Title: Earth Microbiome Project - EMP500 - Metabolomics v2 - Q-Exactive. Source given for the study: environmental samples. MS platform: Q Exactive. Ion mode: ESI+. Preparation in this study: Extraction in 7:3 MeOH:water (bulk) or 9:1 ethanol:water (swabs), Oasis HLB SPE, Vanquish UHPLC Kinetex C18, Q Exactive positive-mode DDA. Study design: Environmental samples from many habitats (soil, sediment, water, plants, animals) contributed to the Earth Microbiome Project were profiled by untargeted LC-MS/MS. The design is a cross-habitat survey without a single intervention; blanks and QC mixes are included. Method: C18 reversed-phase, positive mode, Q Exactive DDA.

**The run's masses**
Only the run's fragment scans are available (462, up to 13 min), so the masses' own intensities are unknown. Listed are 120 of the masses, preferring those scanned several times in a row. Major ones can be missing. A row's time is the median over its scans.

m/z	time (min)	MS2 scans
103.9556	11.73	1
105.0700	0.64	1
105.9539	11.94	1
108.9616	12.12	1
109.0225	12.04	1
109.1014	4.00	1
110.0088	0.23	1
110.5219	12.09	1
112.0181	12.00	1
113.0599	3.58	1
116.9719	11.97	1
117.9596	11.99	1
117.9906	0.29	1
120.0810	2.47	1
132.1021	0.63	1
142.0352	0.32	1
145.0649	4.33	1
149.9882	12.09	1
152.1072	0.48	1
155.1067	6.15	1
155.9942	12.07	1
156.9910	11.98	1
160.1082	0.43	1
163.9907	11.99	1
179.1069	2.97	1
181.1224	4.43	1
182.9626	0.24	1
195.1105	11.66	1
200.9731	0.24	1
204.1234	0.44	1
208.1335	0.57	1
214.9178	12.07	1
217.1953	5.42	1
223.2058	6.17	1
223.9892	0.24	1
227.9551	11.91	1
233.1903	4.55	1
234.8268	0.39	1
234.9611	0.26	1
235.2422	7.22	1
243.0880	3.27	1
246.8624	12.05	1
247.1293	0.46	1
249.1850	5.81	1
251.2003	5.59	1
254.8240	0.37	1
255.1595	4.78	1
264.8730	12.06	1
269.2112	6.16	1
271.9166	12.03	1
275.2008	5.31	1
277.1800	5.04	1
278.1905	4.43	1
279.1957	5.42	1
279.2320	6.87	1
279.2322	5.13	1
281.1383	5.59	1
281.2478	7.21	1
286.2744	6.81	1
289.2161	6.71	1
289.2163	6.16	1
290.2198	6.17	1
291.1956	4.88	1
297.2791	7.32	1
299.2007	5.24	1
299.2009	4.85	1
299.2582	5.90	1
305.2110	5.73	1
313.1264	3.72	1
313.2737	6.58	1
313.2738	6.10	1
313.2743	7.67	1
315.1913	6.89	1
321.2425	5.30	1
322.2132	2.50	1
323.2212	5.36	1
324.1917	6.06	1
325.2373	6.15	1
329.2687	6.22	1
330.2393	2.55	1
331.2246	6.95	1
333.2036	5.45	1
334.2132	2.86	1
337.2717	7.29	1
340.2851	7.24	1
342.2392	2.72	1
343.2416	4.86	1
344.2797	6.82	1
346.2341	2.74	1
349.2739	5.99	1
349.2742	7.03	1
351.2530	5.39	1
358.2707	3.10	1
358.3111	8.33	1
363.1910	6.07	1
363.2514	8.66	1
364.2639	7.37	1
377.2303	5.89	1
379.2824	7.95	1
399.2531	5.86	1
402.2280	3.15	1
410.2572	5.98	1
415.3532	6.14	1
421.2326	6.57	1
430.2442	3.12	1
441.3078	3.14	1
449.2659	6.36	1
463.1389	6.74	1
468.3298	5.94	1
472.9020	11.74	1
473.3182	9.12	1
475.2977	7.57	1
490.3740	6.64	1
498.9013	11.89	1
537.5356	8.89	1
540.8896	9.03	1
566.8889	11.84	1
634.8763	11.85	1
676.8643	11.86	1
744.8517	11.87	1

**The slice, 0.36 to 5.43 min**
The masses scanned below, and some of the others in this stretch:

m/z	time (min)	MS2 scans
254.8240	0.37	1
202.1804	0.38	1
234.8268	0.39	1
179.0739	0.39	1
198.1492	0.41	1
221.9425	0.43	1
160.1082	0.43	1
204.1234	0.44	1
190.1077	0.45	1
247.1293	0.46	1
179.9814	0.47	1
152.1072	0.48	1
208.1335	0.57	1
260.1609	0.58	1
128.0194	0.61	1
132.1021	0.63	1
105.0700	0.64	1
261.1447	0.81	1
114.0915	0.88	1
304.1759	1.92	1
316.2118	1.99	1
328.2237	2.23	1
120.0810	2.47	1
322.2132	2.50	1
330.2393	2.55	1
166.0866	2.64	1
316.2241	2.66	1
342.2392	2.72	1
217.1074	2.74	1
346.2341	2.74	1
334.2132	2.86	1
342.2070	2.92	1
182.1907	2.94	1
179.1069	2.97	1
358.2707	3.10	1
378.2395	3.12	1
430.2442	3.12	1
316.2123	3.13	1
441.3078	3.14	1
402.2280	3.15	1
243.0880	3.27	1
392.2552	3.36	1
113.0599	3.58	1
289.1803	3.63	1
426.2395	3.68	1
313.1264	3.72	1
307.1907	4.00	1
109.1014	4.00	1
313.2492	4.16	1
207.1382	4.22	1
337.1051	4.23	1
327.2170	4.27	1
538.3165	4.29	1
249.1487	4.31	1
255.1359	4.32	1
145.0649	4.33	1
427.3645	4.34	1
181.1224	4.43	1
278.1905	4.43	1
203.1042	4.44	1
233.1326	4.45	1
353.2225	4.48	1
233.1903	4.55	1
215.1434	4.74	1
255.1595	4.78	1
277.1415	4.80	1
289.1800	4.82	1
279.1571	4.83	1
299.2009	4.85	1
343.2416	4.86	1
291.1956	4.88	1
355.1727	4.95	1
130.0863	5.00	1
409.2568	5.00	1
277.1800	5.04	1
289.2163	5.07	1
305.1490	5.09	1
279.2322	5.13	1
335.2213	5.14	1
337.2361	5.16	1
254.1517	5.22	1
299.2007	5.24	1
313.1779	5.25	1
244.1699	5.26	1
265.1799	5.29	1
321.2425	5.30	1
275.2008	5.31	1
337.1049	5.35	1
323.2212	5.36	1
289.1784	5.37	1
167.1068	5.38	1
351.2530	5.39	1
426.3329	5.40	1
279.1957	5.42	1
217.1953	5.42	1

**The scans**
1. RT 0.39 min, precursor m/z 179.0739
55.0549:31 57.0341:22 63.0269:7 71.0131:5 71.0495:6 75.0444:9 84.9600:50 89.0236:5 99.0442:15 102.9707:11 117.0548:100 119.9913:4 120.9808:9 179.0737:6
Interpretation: Ion C7H15O3S+, likely [M]+ of C7H15O3S; structure open. Class: Fatty Acyls.
Chance of each structure for C7H15O3S [M]+: 0.26 (4-carboxy-3-hydroxybutyl)-dimethylsulfanium, C[S+](C)CCC(O)CC(=O)O; 0.12 COC(=O)C(O)CC[S+](C)C (in silico); 0.08 4-dimethylsulfonio-2-methoxybutyrate, COC(CC[S+](C)C)C(=O)O; 0.54 none of these
Annotated peaks: 55.0549: C4H7+ (loss of C3H8O3S); 57.0341: C3H5O+ (loss of C4H10O2S); 63.0269: C2H7S+ (loss of C5H8O3); 71.0131: C3H3O2+; 71.0495: C4H7O+ (loss of C3H8O2S); 75.0444: C3H7O2+ (loss of C4H8OS); 89.0236: C3H5O3+ (loss of C4H10S); 99.0442: C5H7O2+; 117.0548: C5H9O3+ (loss of C2H6S); 179.0737: C7H15O3S+ precursor

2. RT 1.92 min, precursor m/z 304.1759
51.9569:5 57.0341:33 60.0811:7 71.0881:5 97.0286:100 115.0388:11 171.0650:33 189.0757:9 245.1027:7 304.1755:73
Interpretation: The ion is C14H26NO6+.
Annotated peaks: 57.0341: C3H5O+; 60.0811: C3H10N+; 97.0286: C5H5O2+; 115.0388: C5H7O3+ (loss of C9H19NO3); 171.0650: C8H11O4+ (loss of C6H15NO2); 189.0757: C8H13O5+ (loss of C6H13NO); 245.1027: C11H17O6+ (loss of C3H9N); 304.1755: C14H26NO6+ precursor

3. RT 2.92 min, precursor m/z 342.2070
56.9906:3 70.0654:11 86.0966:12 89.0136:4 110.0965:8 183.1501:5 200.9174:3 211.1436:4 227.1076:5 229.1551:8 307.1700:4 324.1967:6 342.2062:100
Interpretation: Best ion formula, uncertain: C21H28NO3+.
Annotated peaks: 70.0654: C4H8N+; 86.0966: C5H12N+; 110.0965: C7H12N+; 227.1076: C15H15O2+ (loss of C6H13NO); 307.1700: C21H23O2+ (loss of H2O + NH3); 324.1967: C21H26NO2+ (loss of H2O); 342.2062: C21H28NO3+ precursor

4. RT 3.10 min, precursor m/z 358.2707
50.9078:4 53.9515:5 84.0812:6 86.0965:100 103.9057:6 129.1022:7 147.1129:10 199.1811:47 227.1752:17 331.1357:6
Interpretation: Ion C18H36N3O4+, likely [M+H]+ of C18H35N3O4; structure open.
Chance of each structure for C18H35N3O4 [M+H]+: 0.15 Leu-leu-leu, CC(C)CC(N)C(=O)NC(CC(C)C)C(=O)NC(CC(C)C)C(=O)O; 0.04 Ile-Ile-Ile, CCC(C)C(N)C(=O)NC(C(=O)NC(C(=O)O)C(C)CC)C(C)CC; 0.81 none of these
Annotated peaks: 84.0812: C5H10N+; 86.0965: C5H12N+; 129.1022: C6H13N2O+; 147.1129: C6H15N2O2+; 199.1811: C11H23N2O+ (loss of C7H13NO3); 227.1752: C12H23N2O2+ (loss of C6H13NO2)

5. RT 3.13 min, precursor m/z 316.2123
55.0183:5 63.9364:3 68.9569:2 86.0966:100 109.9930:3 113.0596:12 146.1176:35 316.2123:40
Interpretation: Ion C16H30NO5+, likely [M+H]+ of C16H29NO5; structure open. This scan alone may not settle the call.
Chance of each structure for C16H29NO5 [M+H]+: 0.08 CC(C)CC(NC(=O)CCCCCCCCC(=O)O)C(=O)O (in silico); 0.04 CCC(C)C(NC(=O)CCCCCCCCC(=O)O)C(=O)O (in silico); 0.88 none of these
Annotated peaks: 55.0183: C3H3O+; 86.0966: C5H12N+; 113.0596: C6H9O2+; 146.1176: C7H16NO2+ (loss of C9H14O3); 316.2123: C16H30NO5+ precursor

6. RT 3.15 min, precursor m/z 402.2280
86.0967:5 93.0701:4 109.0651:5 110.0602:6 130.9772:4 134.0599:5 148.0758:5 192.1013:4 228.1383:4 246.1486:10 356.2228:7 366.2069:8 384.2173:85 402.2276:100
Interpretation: Level 3: C23H31NO5 | [M+H]+ | C=CC1=CC2C3OC4(CCC(O4)C(C)CC(=O)C3O)CC(O)C3=NCCC32CC1 or isomer.
Annotated peaks: 93.0701: C7H9+; 109.0651: C7H9O+; 110.0602: C6H8NO+; 134.0599: C8H8NO+; 148.0758: C9H10NO+; 192.1013: C11H14NO2+; 228.1383: C15H18NO+ (loss of C8H14O4); 246.1486: C15H20NO2+ (loss of C8H12O3); 356.2228: C22H30NO3+ (loss of CH2O2); 366.2069: C23H28NO3+ (loss of 2 H2O); 384.2173: C23H30NO4+ (loss of H2O); 402.2276: C23H32NO5+ precursor

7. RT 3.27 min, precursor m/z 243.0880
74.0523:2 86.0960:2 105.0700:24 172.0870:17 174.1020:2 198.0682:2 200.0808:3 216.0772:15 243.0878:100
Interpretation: [M+H]+ of C12H10N4O2; best candidate, uncertain: lumichrome, Cc1cc2nc3[nH]c(=O)[nH]c(=O)c3nc2cc1C. Class: Pteridines and derivatives.
Chance of each structure for C12H10N4O2 [M+H]+: 0.58 lumichrome, Cc1cc2nc3[nH]c(=O)[nH]c(=O)c3nc2cc1C; 0.09 8,9-dimethyl-1H-pyrimido[5,4-c]cinnoline-2,4-dione, Cc1cc2nnc3c(=O)[nH]c(=O)[nH]c3c2cc1C; 0.05 6,9-dimethyl-1H-benzo[g]pteridine-2,4-dione, Cc1ccc(C)c2nc3c(=O)[nH]c(=O)[nH]c3nc12; 0.28 none of these
Annotated peaks: 105.0700: C8H9+ (loss of C4H2N4O2); 172.0870: C10H10N3+ (loss of C2HNO2); 216.0772: C11H10N3O2+ (loss of HCN); 243.0878: C12H11N4O2+ precursor

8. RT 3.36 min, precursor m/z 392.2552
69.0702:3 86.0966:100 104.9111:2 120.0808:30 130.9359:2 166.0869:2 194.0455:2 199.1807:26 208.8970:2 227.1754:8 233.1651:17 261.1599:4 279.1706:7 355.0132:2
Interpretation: Tentatively Leu-Leu-Phe, CC(C)CC(N)C(=O)NC(CC(C)C)C(=O)NC(Cc1ccccc1)C(=O)O or a related isomer (C21H33N3O4, [M+H]+). Class: Polypeptides.
Chance of each structure for C21H33N3O4 [M+H]+: 0.21 Leu-Leu-Phe, CC(C)CC(N)C(=O)NC(CC(C)C)C(=O)NC(Cc1ccccc1)C(=O)O; 0.05 Ile-Leu-Phe, CCC(C)C(N)C(=O)NC(CC(C)C)C(=O)NC(Cc1ccccc1)C(=O)O; 0.05 Leu-Ile-Phe, CCC(C)C(NC(=O)C(N)CC(C)C)C(=O)NC(Cc1ccccc1)C(=O)O; 0.04 Ile-Ile-Phe, CCC(C)C(N)C(=O)NC(C(=O)NC(Cc1ccccc1)C(=O)O)C(C)CC; 0.65 none of these
Annotated peaks: 86.0966: C5H12N+; 120.0808: C8H10N+; 199.1807: C11H23N2O+ (loss of C10H11NO3); 227.1754: C12H23N2O2+ (loss of C9H11NO2); 233.1651: C14H21N2O+ (loss of C7H13NO3); 261.1599: C15H21N2O2+ (loss of C6H13NO2); 279.1706: C15H23N2O3+ (loss of C6H11NO)

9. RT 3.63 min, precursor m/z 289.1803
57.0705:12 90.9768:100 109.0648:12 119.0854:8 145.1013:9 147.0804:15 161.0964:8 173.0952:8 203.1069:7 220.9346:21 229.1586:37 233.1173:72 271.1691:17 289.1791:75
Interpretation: Best ion formula, uncertain: C18H25O3+.
Annotated peaks: 57.0705: C4H9+; 109.0648: C7H9O+ (loss of C11H16O2); 119.0854: C9H11+ (loss of C9H14O3); 145.1013: C11H13+ (loss of C7H12O3); 147.0804: C10H11O+ (loss of C8H14O2); 161.0964: C11H13O+ (loss of C7H12O2); 203.1069: C13H15O2+ (loss of C5H10O); 229.1586: C16H21O+ (loss of C2H4O2); 233.1173: C14H17O3+ (loss of C4H8); 271.1691: C18H23O2+ (loss of H2O); 289.1791: C18H25O3+ precursor

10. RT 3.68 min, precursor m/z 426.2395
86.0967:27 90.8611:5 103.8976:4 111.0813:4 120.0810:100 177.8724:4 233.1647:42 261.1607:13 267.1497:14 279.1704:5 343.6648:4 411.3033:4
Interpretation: Ion C24H32N3O4+, likely [M+H]+ of C24H31N3O4; structure open. Class: Polypeptides.
Chance of each structure for C24H31N3O4 [M+H]+: 0.25 Phe-Leu-Phe, CC(C)CC(NC(=O)C(N)Cc1ccccc1)C(=O)NC(Cc1ccccc1)C(=O)O; 0.14 Leu-Phe-Phe, CC(C)CC(N)C(=O)NC(Cc1ccccc1)C(=O)NC(Cc1ccccc1)C(=O)O; 0.04 Phe-Phe-Leu, CC(C)CC(NC(=O)C(Cc1ccccc1)NC(=O)C(N)Cc1ccccc1)C(=O)O; 0.03 Phe-Ile-Phe, CCC(C)C(NC(=O)C(N)Cc1ccccc1)C(=O)NC(Cc1ccccc1)C(=O)O; 0.54 none of these
Annotated peaks: 86.0967: C5H12N+; 111.0813: C7H11O+; 120.0810: C8H10N+; 233.1647: C14H21N2O+ (loss of C10H11NO3); 261.1607: C15H21N2O2+ (loss of C9H11NO2); 267.1497: C17H19N2O+ (loss of C7H13NO3); 279.1704: C15H23N2O3+ (loss of C9H9NO)

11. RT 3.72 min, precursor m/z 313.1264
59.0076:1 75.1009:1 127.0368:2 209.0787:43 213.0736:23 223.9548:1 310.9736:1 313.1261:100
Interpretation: [M+Na]+ of C13H22O7; best candidate, uncertain: COC(=O)CC(C)OC(=O)CC(C)OC(=O)CC(C)O.
Chance of each structure for C13H22O7 [M+Na]+: 0.61 COC(=O)CC(C)OC(=O)CC(C)OC(=O)CC(C)O; 0.39 none of these
Annotated peaks: 127.0368: C4H8NaO3+ (loss of C9H14O4); 209.0787: C9H14NaO4+ (loss of C4H8O3); 213.0736: C8H14NaO5+ (loss of C5H8O2); 313.1261: C13H22NaO7+ precursor

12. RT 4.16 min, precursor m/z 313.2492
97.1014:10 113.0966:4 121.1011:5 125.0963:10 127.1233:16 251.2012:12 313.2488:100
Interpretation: Best ion formula, uncertain: C17H33N2O3+.
Annotated peaks: 97.1014: C7H13+; 113.0966: C7H13O+; 121.1011: C9H13+ (loss of C8H20N2O3); 125.0963: C8H13O+ (loss of C9H20N2O2); 127.1233: C7H15N2+ (loss of C10H18O3); 251.2012: C16H27O2+ (loss of CH6N2O); 313.2488: C17H33N2O3+ precursor

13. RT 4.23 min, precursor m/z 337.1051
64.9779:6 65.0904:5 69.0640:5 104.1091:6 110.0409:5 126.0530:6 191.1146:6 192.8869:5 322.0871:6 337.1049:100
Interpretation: Best ion formula, uncertain: C18H18NaO5+. This scan alone may not settle the call.

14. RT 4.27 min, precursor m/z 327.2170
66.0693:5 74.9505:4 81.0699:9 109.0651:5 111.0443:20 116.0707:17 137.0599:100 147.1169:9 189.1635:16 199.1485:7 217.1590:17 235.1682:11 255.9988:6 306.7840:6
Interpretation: Best ion formula, uncertain: C18H31O5+.
Annotated peaks: 81.0699: C6H9+; 109.0651: C7H9O+; 111.0443: C6H7O2+; 137.0599: C8H9O2+ (loss of C10H22O3); 147.1169: C11H15+ (loss of C7H16O5); 189.1635: C14H21+ (loss of C4H10O5); 199.1485: C15H19+; 217.1590: C15H21O+

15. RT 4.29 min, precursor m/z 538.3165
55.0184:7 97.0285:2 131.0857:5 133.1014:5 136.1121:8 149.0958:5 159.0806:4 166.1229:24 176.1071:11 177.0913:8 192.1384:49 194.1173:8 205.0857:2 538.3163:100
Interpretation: Precursor ion composition C32H44NO6+; no structure assigned.
Annotated peaks: 55.0184: C3H3O+; 97.0285: C5H5O2+; 131.0857: C10H11+; 133.1014: C10H13+; 136.1121: C9H14N+; 149.0958: C10H13O+; 159.0806: C11H11O+; 166.1229: C10H16NO+; 176.1071: C11H14NO+; 177.0913: C11H13O2+; 192.1384: C12H18NO+; 194.1173: C11H16NO2+; 205.0857: C12H13O3+; 538.3163: C32H44NO6+ precursor

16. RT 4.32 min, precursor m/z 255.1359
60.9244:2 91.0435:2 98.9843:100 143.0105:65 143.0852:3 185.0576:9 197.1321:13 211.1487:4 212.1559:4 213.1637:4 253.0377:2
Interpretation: Best ion formula, uncertain: C10H24O5P+. Class: Organic phosphoric acids and derivatives.
Annotated peaks: 98.9843: H4O4P+ (loss of C10H20O); 143.0105: C2H8O5P+ (loss of C8H16); 185.0576: C5H14O5P+ (loss of C5H10)

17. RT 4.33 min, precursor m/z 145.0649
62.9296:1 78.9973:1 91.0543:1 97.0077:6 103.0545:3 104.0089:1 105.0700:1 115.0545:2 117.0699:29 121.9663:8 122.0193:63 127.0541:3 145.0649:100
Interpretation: The ion is C10H9O+. This scan alone may not settle the call.

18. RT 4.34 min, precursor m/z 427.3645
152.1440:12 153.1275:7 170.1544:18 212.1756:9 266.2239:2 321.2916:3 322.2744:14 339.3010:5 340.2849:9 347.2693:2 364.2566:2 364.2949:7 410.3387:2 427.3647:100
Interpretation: Best ion formula, uncertain: C23H47N4O3+.
Annotated peaks: 152.1440: C10H18N+; 153.1275: C10H17O+; 170.1544: C10H20NO+; 212.1756: C11H22N3O+; 266.2239: C15H28N3O+ (loss of C8H19NO2); 321.2916: C20H37N2O+ (loss of C3H10N2O2); 322.2744: C20H36NO2+ (loss of C3H11N3O); 339.3010: C20H39N2O2+ (loss of C3H8N2O); 340.2849: C20H38NO3+ (loss of C3H9N3); 410.3387: C23H44N3O3+ (loss of NH3); 427.3647: C23H47N4O3+ precursor

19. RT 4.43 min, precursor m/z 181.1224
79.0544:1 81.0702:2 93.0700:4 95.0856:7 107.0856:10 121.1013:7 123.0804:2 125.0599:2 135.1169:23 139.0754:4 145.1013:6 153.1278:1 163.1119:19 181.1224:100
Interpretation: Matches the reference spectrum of Dihydroactinidiolide. Formula C11H16O2, ion [M+H]+, structure CC1(C)CCCC2(C)OC(=O)C=C12. Class: Organoheterocyclic compounds > Benzofurans.
Annotated peaks: 79.0544: C6H7+ (loss of C5H10O2); 81.0702: C6H9+ (loss of C5H8O2); 93.0700: C7H9+ (loss of C4H8O2); 95.0856: C7H11+ (loss of C4H6O2); 107.0856: C8H11+ (loss of C3H6O2); 121.1013: C9H13+ (loss of C2H4O2); 123.0804: C8H11O+ (loss of C3H6O); 125.0599: C7H9O2+ (loss of C4H8); 135.1169: C10H15+ (loss of CH2O2); 139.0754: C8H11O2+ (loss of C3H6); 145.1013: C11H13+ (loss of 2 H2O); 153.1278: C10H17O+ (loss of CO); 163.1119: C11H15O+ (loss of H2O); 181.1224: C11H17O2+ precursor

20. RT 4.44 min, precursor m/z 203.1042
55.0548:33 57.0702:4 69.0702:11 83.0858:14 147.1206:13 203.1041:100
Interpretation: Appears at about the same time as scan 19, and the two masses fit one molecule, C11H16O2, as [M+H]+ there and [M+Na]+ here. That would make the ion C11H16NaO2+.
Annotated peaks: 55.0548: C4H7+ (loss of C7H9NaO2); 57.0702: C4H9+ (loss of C7H7NaO2); 69.0702: C5H9+ (loss of C6H7NaO2); 83.0858: C6H11+ (loss of C5H5NaO2); 203.1041: C11H16NaO2+ precursor

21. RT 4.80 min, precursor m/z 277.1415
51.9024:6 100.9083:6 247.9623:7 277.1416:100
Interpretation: Best ion formula, uncertain: C14H22NaO4+. This scan alone may not settle the call.

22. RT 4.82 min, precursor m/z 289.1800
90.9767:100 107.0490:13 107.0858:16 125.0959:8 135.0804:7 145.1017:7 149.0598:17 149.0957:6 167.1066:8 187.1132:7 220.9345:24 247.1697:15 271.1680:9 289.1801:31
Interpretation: Ion C18H25O3+, likely [M+H]+ of C18H24O3; structure open. Some main peaks are unassigned, so the spectrum may be mixed.

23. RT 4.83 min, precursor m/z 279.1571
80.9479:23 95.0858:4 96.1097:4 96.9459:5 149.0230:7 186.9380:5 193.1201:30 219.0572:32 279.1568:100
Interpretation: Best ion formula, uncertain: C14H24NaO4+. This scan alone may not settle the call.

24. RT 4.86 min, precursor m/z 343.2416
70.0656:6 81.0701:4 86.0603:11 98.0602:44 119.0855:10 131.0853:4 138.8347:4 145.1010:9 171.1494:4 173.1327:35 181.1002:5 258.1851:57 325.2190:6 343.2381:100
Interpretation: Ranked ion formulas (unconfirmed): C18H35N2O2S+, score 0.69. If right, neutral C18H34N2O2S, [M+H]+. If C18H35N2O2S+: assigned product ions: 181.1002 C6H17N2O2S+, 173.1327 C13H17+, 171.1494 C9H19N2O+, 145.1010 C11H13+, 131.0853 C10H11+, 119.0855 C9H11+, 98.0602 C5H8NO+, 86.0603 C4H8NO+, 81.0701 C6H9+, 70.0656 C4H8N+.

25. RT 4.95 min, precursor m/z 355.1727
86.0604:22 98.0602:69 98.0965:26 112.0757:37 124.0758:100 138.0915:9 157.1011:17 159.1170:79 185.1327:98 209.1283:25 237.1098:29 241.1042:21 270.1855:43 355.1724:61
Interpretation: Ion C16H28NaO7+, likely [M+Na]+ of C16H28O7; structure open.

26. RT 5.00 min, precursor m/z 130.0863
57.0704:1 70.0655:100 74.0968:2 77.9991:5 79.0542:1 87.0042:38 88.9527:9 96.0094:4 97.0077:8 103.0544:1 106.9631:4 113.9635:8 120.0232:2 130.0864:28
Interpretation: Ion C6H12NO2+, likely [M+H]+ of C6H11NO2; structure open. Class: Carboxylic acids and derivatives. This scan alone may not settle the call.
Chance of each structure for C6H11NO2 [M+H]+: 0.44 Pipecolic acid, O=C(O)C1CCCCN1; 0.04 N-Methyl-L-proline, CN1CCCC1C(=O)O; 0.52 none of these
Annotated peaks: 70.0655: C4H8N+ (loss of C2H4O2); 130.0864: C6H12NO2+ precursor

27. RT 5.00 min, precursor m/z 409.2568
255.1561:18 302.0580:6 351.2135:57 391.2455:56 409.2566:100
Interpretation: The ion is C21H38NaO6+.
Annotated peaks: 255.1561: C12H24NaO4+ (loss of C9H14O2); 351.2135: C18H32NaO5+ (loss of C3H6O); 391.2455: C21H36NaO5+ (loss of H2O); 409.2566: C21H38NaO6+ precursor

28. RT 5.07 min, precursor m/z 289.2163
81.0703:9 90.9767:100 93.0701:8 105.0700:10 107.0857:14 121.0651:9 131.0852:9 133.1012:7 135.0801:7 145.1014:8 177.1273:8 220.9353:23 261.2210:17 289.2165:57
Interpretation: The ion is C19H29O2+. This scan alone may not settle the call. Some main peaks are unassigned, so the spectrum may be mixed.

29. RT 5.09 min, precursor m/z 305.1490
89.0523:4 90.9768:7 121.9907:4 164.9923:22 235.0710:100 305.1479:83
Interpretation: Ranked ion formulas (unconfirmed): C12H27NaO5P+, score 0.30.

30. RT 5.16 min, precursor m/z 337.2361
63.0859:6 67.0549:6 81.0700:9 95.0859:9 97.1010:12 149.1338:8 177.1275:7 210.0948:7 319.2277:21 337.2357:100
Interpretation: Ion C18H34NaO4+, likely [M+Na]+ of C18H34O4; structure open. This scan alone may not settle the call.
Annotated peaks: 67.0549: C5H7+; 81.0700: C6H9+; 95.0859: C7H11+; 97.1010: C7H13+; 177.1275: C12H17O+; 337.2357: C18H34NaO4+ precursor

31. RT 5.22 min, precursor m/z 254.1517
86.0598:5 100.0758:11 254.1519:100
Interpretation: Ion C15H21NNaO+, likely [M+Na]+ of C15H21NO; structure open. Class: Benzene and substituted derivatives. This ion alone may not settle the call.
Annotated peaks: 86.0598: C4H8NO+ (loss of C11H13Na); 100.0758: C5H10NO+ (loss of C10H11Na); 254.1519: C15H21NNaO+ precursor

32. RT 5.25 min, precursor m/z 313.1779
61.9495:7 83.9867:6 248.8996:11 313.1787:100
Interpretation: The ion is C18H26NaO3+. This ion alone may not settle the call.

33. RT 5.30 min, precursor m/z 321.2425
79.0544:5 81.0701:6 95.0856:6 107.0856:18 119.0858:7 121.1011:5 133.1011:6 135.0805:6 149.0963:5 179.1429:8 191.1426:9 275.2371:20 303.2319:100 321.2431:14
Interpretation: Tentatively 12,15-Epoxy-13,14-dimethyloctadeca-12,14,16-trienoic acid, CC=Cc1oc(CCCCCCCCCCC(=O)O)c(C)c1C or a related isomer (C20H32O3, [M+H]+).
Annotated peaks: 79.0544: C6H7+; 81.0701: C6H9+; 95.0856: C7H11+; 107.0856: C8H11+; 119.0858: C9H11+; 121.1011: C9H13+; 133.1011: C10H13+ (loss of C10H20O3); 135.0805: C9H11O+ (loss of C11H22O2); 149.0963: C10H13O+ (loss of C10H20O2); 179.1429: C12H19O+ (loss of C8H14O2); 191.1426: C13H19O+ (loss of C7H14O2); 275.2371: C19H31O+ (loss of CH2O2); 303.2319: C20H31O2+ (loss of H2O); 321.2431: C20H33O3+ precursor

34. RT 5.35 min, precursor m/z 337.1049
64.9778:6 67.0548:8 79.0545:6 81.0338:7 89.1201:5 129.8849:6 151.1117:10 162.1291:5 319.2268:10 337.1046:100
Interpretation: Best ion formula, uncertain: C18H18NaO5+. This scan alone may not settle the call.

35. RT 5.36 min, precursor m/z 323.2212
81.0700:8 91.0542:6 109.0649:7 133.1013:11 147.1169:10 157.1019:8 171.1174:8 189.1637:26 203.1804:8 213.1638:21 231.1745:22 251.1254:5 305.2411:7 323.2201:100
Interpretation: Best ion formula, uncertain: C19H31O4+. This scan alone may not settle the call.
Annotated peaks: 81.0700: C6H9+; 91.0542: C7H7+; 109.0649: C7H9O+; 133.1013: C10H13+ (loss of C9H18O4); 147.1169: C11H15+ (loss of C8H16O4); 157.1019: C12H13+; 171.1174: C13H15+; 189.1637: C14H21+ (loss of C5H10O4); 203.1804: C15H23+ (loss of C4H8O4); 213.1638: C16H21+; 231.1745: C16H23O+ (loss of C3H8O3); 323.2201: C19H31O4+ precursor

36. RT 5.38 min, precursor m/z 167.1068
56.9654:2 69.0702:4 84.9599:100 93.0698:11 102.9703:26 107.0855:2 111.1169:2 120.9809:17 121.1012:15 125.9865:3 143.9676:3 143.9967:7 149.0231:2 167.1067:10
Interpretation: Best ion formula, uncertain: C10H15O2+. Some main peaks are unassigned, so the spectrum may be mixed.

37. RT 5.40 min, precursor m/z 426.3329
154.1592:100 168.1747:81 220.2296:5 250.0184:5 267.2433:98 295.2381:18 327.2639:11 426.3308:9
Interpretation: The ion is C23H44N3O4+.
Annotated peaks: 154.1592: C10H20N+; 168.1747: C11H22N+; 267.2433: C16H31N2O+ (loss of C7H13NO3); 295.2381: C17H31N2O2+ (loss of C6H13NO2); 327.2639: C18H35N2O3+ (loss of C5H9NO); 426.3308: C23H44N3O4+ precursor

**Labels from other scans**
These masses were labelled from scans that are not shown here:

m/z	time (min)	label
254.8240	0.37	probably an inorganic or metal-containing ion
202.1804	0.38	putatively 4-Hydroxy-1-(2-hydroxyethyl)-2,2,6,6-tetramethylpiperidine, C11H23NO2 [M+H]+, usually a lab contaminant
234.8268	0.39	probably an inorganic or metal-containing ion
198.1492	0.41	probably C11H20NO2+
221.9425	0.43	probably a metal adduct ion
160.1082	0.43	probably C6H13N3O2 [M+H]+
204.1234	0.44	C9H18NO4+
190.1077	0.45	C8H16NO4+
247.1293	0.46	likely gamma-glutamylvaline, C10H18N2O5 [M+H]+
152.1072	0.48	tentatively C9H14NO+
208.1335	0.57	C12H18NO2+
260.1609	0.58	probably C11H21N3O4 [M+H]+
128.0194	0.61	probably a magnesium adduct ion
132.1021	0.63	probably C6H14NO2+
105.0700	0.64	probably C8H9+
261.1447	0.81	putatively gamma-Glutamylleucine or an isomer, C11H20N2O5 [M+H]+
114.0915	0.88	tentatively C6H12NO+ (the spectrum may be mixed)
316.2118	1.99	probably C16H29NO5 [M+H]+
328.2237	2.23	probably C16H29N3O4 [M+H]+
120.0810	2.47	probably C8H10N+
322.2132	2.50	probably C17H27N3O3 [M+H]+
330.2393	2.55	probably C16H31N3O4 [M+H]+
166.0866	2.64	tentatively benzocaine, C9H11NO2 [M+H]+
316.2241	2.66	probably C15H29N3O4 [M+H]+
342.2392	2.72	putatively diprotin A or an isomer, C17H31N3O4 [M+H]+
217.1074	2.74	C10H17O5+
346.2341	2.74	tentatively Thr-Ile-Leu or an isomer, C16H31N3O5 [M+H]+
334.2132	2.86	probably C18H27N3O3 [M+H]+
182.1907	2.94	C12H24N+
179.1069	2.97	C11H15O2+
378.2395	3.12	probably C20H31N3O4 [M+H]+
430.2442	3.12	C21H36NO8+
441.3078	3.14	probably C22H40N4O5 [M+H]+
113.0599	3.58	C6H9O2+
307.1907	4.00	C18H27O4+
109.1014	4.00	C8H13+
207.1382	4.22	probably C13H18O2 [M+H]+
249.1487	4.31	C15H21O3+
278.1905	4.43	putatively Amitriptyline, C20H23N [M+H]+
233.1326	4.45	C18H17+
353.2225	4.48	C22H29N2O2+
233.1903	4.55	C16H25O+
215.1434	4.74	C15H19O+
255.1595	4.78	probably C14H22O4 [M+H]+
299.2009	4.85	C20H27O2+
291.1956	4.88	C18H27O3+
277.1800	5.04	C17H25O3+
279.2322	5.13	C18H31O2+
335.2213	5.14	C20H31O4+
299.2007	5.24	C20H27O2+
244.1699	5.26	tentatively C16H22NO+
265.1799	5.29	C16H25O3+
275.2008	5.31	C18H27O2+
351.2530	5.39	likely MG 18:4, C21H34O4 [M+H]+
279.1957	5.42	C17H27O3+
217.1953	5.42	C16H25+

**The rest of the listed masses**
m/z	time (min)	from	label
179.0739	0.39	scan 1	probably C7H15O3S [M]+
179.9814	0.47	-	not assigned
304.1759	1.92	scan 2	C14H26NO6+
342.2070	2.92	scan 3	tentatively C21H28NO3+
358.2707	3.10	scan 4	probably C18H35N3O4 [M+H]+
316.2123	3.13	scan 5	probably C16H29NO5 [M+H]+
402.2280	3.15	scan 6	tentatively C=CC1=CC2C3OC4(CCC(O4)C(C)CC(=O)C3O)CC(O)C3=NCCC32CC1 or an isomer, C23H31NO5 [M+H]+
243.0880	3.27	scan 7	tentatively lumichrome, C12H10N4O2 [M+H]+
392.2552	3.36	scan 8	tentatively Leu-Leu-Phe or an isomer, C21H33N3O4 [M+H]+
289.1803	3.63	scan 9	tentatively C18H25O3+
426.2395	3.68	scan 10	probably C24H31N3O4 [M+H]+
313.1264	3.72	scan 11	tentatively COC(=O)CC(C)OC(=O)CC(C)OC(=O)CC(C)O, C13H22O7 [M+Na]+
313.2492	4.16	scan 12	tentatively C17H33N2O3+
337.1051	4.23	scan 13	tentatively C18H18NaO5+
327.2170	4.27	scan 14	tentatively C18H31O5+
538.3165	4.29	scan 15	C32H44NO6+
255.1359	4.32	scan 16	tentatively C10H24O5P+
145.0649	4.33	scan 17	probably C10H9O+
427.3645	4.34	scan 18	tentatively C23H47N4O3+
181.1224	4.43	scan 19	putatively Dihydroactinidiolide, C11H16O2 [M+H]+
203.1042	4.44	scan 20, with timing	probably [M+Na]+ of the molecule that gives 181.1224 (putatively Dihydroactinidiolide)
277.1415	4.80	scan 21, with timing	probably [M+Na]+ of the molecule that gives 255.1595 (C14H22O4)
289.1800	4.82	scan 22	probably C18H24O3 [M+H]+ (the spectrum may be mixed)
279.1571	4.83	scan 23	tentatively C14H24NaO4+
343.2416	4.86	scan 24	not assigned
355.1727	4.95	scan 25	probably C16H28O7 [M+Na]+
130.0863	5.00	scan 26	probably C6H11NO2 [M+H]+
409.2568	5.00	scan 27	C21H38NaO6+
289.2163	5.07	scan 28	probably C19H29O2+ (the spectrum may be mixed)
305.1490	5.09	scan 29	not assigned
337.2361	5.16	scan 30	probably C18H34O4 [M+Na]+
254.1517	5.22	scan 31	probably C15H21NO [M+Na]+
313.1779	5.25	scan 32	probably C18H26NaO3+
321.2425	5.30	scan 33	tentatively 12,15-Epoxy-13,14-dimethyloctadeca-12,14,16-trienoic acid or an isomer, C20H32O3 [M+H]+
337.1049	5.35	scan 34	tentatively C18H18NaO5+
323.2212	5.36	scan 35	tentatively C19H31O4+
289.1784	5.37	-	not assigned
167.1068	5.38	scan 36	tentatively C10H15O2+ (the spectrum may be mixed)
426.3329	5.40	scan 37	C23H44N3O4+

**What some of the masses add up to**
- At 4.43 min, 2 masses probably come from one molecule, putatively Dihydroactinidiolide (C11H16O2): 181.1224 [M+H]+ and 203.1042 [M+Na]+.
- At 4.78 min, 2 masses probably come from one molecule, C14H22O4: 255.1595 [M+H]+ and 277.1415 [M+Na]+.